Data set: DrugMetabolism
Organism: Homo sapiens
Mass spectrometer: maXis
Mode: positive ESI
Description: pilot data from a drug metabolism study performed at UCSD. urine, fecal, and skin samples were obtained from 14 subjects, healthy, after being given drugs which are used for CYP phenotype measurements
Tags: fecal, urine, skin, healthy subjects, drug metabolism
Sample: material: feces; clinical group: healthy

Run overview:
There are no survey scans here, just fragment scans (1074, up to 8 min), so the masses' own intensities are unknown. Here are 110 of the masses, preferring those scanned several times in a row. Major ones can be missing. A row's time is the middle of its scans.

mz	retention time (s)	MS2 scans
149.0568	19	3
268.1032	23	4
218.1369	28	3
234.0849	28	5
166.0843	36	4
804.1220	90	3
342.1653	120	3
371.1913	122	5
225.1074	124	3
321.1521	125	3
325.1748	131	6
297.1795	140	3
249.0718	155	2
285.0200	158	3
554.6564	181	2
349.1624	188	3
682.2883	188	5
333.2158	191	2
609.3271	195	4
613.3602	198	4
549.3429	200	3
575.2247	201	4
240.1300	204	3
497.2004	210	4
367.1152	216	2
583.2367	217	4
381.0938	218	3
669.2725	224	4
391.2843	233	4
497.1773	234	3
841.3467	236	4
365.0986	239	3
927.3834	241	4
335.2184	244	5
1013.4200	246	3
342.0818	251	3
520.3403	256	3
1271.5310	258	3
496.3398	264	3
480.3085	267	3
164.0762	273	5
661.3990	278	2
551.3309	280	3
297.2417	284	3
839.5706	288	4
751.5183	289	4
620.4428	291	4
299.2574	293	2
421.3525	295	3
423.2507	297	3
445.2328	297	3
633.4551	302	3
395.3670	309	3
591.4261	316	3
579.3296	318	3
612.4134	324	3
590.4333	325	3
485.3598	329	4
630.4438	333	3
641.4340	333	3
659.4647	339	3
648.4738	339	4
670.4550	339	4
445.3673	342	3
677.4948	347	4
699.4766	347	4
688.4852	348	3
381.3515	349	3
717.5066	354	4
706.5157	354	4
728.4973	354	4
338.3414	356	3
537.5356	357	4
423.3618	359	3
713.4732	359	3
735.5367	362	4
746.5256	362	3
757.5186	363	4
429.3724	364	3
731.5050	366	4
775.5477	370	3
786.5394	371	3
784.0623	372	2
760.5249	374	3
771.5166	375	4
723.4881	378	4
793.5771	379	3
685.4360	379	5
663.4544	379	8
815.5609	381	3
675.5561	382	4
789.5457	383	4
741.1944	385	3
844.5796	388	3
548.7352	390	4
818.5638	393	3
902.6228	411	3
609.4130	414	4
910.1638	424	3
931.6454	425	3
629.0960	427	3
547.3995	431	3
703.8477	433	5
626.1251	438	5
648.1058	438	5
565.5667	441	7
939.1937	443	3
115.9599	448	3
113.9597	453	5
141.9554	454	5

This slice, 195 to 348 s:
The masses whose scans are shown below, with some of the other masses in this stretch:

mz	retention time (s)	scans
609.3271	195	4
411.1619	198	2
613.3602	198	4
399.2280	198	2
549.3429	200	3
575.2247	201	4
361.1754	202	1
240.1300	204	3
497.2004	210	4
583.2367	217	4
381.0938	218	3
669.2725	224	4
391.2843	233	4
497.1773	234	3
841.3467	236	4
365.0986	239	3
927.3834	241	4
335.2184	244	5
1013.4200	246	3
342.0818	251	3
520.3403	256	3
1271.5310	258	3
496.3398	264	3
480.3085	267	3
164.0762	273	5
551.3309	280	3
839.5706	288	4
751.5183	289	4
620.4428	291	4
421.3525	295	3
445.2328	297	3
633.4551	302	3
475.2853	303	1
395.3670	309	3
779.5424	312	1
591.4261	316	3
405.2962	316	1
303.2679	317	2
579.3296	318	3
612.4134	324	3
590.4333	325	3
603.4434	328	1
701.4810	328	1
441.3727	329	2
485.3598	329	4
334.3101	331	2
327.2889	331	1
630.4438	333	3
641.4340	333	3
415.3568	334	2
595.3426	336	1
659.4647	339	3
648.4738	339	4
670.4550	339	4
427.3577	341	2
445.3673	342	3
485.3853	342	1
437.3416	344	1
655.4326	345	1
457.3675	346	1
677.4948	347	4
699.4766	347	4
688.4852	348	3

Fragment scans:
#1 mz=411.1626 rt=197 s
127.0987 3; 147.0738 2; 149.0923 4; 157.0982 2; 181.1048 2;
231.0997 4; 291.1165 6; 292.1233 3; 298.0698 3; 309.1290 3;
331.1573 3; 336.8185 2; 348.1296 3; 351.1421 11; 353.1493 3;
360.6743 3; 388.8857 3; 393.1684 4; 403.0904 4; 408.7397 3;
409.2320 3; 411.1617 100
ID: Ion formula probably C18H28NaO9+. A better scan would help confirm this.

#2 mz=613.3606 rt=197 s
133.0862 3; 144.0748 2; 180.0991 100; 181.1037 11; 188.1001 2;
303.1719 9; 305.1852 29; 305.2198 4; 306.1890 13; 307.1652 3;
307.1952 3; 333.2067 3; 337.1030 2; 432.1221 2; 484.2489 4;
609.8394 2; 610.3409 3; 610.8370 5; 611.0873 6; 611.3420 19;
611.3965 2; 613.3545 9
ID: Ion formula probably C33H49N4O7+.
Peaks:
  305.1852 C17H25N2O3+
  613.3545 C33H49N4O7+ precursor

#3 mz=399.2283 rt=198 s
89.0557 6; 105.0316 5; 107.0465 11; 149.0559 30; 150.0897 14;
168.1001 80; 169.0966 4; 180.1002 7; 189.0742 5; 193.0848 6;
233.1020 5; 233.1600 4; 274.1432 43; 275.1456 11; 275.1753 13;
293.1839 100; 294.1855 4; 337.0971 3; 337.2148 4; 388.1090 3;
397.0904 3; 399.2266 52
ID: Likely formula C23H30N2O4 ([M+H]+, ion C23H31N2O4+). A better scan would help confirm this.
Peaks:
  105.0316 C7H5O+
  149.0559 C4H9N2O4+
  150.0897 C9H12NO+
  168.1001 C9H14NO2+
  180.1002 C10H14NO2+
  193.0848 C11H13O3+
  274.1432 C16H20NO3+ (loss of C7H11NO)
  293.1839 C16H25N2O3+ (loss of C7H6O)
  399.2266 C23H31N2O4+ precursor

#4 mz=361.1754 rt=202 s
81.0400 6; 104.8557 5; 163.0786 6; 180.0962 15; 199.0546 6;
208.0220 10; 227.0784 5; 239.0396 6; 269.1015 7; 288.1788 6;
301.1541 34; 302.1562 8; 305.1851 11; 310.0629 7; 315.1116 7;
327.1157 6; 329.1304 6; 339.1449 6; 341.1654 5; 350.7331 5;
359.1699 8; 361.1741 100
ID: Neutral losses: HF to 341.1654, C2H4O2 to 301.1541.

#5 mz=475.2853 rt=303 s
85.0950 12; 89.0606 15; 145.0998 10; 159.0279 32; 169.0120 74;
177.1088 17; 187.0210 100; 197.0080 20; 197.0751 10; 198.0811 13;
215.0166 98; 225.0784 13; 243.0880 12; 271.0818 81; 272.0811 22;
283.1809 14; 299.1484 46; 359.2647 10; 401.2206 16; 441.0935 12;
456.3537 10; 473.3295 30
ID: Likely formula C24H42O9 ([M+H]+, ion C24H43O9+). Likely class: Carboxylic acids and derivatives.
Peaks:
  89.0606 C4H9O2+
  145.0998 C11H13+
  159.0279 C6H7O5+
  169.0120 C7H5O5+
  187.0210 C7H7O6+
  197.0080 C8H5O6+
  215.0166 C8H7O7+
  299.1484 C15H23O6+ (loss of C9H20O3)
Chance of each structure for C24H42O9 [M+H]+:
  CCCCOC(=O)CC(C(=O)OCCCC)C(C(=O)OCCCC)C(O)C(=O)OCCCC (in silico), p=0.15
  other, p=0.85

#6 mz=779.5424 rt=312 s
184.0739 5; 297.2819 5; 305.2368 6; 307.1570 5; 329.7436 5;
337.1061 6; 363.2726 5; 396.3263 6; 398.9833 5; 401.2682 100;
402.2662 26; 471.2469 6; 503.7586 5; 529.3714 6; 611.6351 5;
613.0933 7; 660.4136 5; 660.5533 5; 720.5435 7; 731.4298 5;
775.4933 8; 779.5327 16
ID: The ion is C46H76NaO8+. A better scan would help confirm this.
Peaks:
  363.2726 C19H39O6+
  779.5327 C46H76NaO8+ precursor

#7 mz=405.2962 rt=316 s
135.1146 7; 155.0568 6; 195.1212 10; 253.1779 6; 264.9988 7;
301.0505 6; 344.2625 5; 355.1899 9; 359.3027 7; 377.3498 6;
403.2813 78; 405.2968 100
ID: Ion formula probably C23H42NaO4+. This ion alone may not settle the call.

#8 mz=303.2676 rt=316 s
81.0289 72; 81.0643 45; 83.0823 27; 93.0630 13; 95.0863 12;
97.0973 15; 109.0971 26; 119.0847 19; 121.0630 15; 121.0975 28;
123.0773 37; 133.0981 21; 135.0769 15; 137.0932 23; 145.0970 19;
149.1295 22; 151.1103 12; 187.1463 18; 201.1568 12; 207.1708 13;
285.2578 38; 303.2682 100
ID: Ion formula probably C21H35O+. Much of the strong signal is not assigned to this ion.

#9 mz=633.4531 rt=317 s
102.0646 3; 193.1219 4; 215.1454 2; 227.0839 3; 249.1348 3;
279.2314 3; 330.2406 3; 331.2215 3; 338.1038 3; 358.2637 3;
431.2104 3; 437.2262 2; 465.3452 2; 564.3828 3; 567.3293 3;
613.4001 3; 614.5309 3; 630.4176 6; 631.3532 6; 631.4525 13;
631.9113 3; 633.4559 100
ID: Ion formula probably C32H66NaO10+. This ion alone may not settle the call.

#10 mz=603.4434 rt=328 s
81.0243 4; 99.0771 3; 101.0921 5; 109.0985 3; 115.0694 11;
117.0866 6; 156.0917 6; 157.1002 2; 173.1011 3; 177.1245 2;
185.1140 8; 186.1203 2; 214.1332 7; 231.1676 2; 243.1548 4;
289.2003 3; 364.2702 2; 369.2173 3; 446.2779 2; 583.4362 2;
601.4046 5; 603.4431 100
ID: The ion is C31H64NaO9+. This ion alone may not settle the call.

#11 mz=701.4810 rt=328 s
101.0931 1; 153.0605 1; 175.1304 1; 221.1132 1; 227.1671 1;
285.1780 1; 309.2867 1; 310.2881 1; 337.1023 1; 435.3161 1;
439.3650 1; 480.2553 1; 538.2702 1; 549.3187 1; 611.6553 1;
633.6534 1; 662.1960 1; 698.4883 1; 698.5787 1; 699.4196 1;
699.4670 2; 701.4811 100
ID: Ion formula probably C36H70NaO11+. A better scan would help confirm this.

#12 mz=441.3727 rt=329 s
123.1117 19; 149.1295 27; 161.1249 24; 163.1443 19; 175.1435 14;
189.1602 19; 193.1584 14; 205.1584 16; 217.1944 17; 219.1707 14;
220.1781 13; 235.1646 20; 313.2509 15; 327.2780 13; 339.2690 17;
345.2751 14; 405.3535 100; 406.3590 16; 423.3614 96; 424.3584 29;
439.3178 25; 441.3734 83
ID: The ion is C30H49O2+.

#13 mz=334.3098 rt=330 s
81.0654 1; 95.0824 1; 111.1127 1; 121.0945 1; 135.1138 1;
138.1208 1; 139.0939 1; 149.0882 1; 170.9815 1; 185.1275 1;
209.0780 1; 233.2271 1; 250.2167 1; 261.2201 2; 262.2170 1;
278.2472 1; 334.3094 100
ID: Ion formula probably C22H40NO+.

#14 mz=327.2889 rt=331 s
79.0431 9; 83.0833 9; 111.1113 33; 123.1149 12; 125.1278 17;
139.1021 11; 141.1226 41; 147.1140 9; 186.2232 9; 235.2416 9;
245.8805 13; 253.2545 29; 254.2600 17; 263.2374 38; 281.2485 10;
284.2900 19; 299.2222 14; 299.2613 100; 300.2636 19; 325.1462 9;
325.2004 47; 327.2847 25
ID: The ion is C20H39O3+. A better scan would help confirm this.

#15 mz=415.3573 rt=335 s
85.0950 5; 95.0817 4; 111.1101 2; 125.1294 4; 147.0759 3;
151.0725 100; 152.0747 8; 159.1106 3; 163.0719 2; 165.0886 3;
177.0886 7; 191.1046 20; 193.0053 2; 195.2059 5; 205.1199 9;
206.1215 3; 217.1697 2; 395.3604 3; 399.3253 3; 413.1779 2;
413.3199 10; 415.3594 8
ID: Ion formula probably C28H47O2+. A better scan would help confirm this. Much of the strong signal is not assigned to this ion.

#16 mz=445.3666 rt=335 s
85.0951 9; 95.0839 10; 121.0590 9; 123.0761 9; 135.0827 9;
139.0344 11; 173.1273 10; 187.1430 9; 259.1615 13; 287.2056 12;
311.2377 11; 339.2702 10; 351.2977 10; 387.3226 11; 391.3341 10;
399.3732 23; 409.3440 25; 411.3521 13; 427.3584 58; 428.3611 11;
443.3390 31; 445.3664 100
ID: Ion formula probably C29H49O3+.

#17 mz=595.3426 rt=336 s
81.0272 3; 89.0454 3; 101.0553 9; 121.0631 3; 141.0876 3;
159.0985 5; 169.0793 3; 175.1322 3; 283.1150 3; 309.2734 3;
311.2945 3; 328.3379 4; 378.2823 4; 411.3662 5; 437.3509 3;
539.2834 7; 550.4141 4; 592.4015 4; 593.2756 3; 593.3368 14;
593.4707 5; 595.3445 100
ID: Ion formula probably C30H52NaO10+. This ion alone may not settle the call.

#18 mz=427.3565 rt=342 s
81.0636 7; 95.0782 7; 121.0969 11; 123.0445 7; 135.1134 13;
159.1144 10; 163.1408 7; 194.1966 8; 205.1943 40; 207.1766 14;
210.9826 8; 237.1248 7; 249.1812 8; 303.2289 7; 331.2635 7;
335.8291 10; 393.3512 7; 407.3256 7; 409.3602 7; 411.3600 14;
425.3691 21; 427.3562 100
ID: Ion formula probably C29H47O2+.

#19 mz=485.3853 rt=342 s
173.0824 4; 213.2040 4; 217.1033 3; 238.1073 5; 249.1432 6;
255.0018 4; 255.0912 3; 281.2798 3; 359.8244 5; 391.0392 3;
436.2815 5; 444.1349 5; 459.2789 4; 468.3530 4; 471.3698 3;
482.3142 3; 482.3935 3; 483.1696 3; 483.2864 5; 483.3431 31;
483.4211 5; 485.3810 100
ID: Ion formula probably C26H54NaO6+. This ion alone may not settle the call.

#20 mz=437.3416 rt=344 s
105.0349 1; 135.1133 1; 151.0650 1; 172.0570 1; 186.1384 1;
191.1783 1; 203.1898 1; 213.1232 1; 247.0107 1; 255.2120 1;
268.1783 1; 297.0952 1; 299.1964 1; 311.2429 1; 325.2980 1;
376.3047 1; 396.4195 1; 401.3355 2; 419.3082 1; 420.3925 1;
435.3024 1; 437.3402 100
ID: Ion formula probably C30H45O2+. A better scan would help confirm this.

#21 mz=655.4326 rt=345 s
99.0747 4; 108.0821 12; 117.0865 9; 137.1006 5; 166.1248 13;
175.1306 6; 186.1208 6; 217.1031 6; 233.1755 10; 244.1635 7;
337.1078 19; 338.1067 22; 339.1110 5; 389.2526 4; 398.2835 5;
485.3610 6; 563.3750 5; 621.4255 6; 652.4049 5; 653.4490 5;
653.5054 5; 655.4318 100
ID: Ion formula probably C36H65KNaO6+. This ion alone may not settle the call.

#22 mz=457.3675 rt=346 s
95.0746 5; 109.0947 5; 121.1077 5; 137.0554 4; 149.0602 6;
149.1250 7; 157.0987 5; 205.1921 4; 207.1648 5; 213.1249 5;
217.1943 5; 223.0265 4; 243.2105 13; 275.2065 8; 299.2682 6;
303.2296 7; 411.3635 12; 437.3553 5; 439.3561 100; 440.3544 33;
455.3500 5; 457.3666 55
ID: Likely formula C30H48O3 ([M+H]+, ion C30H49O3+).
Peaks:
  149.0602 C9H9O2+
  205.1921 C15H25+
  213.1249 C15H17O+
  217.1943 C16H25+
  243.2105 C18H27+
  303.2296 C20H31O2+ (loss of C10H18O)
  411.3635 C29H47O+ (loss of CH2O2)
  439.3561 C30H47O2+ (loss of H2O)
  457.3666 C30H49O3+ precursor
Chance of each structure for C30H48O3 [M+H]+:
  Polpunonic acid, CC1C(=O)CCC2C1(C)CCC1C2(C)CCC2(C)C3CC(C)(C(=O)O)CCC3(C)CCC12C, p=0.22
  other, p=0.78

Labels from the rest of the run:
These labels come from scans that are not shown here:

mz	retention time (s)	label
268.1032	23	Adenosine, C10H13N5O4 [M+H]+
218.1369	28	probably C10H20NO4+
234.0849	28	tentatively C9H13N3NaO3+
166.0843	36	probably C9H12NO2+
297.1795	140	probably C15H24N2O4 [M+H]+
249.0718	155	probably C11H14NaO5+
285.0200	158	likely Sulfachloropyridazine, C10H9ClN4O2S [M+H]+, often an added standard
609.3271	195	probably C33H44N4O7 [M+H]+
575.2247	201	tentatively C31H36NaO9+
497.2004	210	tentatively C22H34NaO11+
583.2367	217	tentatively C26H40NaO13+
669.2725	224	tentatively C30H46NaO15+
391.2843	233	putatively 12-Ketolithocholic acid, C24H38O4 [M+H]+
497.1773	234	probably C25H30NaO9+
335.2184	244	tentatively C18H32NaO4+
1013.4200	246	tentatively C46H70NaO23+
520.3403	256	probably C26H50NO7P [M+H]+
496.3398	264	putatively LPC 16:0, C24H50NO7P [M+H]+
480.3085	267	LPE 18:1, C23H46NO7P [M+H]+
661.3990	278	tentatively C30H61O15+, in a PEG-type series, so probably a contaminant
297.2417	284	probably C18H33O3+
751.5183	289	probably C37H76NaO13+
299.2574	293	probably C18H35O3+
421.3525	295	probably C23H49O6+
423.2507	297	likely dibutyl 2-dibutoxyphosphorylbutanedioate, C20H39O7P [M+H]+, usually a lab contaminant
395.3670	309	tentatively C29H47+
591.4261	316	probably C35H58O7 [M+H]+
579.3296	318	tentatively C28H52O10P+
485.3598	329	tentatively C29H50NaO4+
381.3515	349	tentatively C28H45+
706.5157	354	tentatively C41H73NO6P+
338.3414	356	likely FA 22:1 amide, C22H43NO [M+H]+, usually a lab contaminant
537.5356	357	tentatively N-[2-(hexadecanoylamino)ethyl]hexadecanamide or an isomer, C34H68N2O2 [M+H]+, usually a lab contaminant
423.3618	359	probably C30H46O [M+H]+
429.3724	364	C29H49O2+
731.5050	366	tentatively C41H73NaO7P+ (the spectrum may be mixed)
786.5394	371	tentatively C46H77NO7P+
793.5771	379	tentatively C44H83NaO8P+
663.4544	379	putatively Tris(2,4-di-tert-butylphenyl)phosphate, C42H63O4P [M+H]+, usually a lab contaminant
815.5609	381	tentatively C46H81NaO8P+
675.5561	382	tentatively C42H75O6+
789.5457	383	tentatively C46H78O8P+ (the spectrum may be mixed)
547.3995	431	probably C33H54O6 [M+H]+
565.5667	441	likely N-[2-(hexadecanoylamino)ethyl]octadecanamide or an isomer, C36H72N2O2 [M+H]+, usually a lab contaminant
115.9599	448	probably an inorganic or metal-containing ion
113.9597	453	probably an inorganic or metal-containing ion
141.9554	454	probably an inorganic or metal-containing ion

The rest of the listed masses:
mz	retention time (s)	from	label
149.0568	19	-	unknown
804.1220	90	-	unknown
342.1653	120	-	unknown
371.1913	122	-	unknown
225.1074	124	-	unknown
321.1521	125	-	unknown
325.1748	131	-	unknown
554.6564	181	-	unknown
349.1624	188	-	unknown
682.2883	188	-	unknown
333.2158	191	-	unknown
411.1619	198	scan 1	tentatively C18H28NaO9+
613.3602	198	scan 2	tentatively C33H49N4O7+
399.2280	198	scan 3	probably C23H30N2O4 [M+H]+
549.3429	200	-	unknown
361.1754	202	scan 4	unknown
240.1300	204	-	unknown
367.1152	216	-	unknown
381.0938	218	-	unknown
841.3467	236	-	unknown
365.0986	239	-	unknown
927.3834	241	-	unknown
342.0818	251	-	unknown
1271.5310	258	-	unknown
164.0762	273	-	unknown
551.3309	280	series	probably an ethoxylated polymer, one of a series with steps of C2H4O
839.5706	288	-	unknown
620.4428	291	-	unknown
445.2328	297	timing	probably [M+Na]+ of the molecule that gives 423.2507 (likely dibutyl 2-dibutoxyphosphorylbutanedioate), usually a lab contaminant
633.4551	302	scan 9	tentatively C32H66NaO10+
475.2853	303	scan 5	probably C24H42O9 [M+H]+
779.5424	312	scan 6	probably C46H76NaO8+
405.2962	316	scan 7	tentatively C23H42NaO4+
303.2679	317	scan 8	tentatively C21H35O+ (the spectrum may be mixed)
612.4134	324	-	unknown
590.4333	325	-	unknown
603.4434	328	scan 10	probably C31H64NaO9+
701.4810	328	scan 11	tentatively C36H70NaO11+
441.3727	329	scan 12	probably C30H49O2+
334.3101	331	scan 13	tentatively C22H40NO+
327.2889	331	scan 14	probably C20H39O3+
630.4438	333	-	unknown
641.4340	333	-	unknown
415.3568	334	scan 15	tentatively C28H47O2+ (the spectrum may be mixed)
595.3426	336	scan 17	tentatively C30H52NaO10+
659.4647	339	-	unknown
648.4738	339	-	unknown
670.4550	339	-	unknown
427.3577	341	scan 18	tentatively C29H47O2+
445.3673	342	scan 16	tentatively C29H49O3+
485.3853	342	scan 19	tentatively C26H54NaO6+
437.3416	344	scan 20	tentatively C30H45O2+
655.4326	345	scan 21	tentatively C36H65KNaO6+
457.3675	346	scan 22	probably C30H48O3 [M+H]+
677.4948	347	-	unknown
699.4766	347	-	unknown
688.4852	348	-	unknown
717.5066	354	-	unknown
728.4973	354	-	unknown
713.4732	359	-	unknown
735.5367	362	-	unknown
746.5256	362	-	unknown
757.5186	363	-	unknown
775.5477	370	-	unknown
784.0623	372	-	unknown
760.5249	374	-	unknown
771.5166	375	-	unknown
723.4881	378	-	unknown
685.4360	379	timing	probably [M+Na]+ of the molecule that gives 663.4544 (putatively Tris(2,4-di-tert-butylphenyl)phosphate), usually a lab contaminant
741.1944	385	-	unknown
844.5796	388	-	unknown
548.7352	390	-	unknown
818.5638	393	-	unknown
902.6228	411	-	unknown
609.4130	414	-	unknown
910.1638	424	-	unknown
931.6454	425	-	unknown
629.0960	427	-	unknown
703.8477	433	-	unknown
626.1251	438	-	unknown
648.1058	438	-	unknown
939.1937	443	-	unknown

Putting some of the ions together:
- At 297 s, 2 masses probably come from one molecule, likely dibutyl 2-dibutoxyphosphorylbutanedioate (C20H39O7P), usually a lab contaminant: 423.2507 [M+H]+ and 445.2328 [M+Na]+.
- At 379 s, 2 masses probably come from one molecule, putatively Tris(2,4-di-tert-butylphenyl)phosphate (C42H63O4P), usually a lab contaminant: 663.4544 [M+H]+ and 685.4360 [M+Na]+.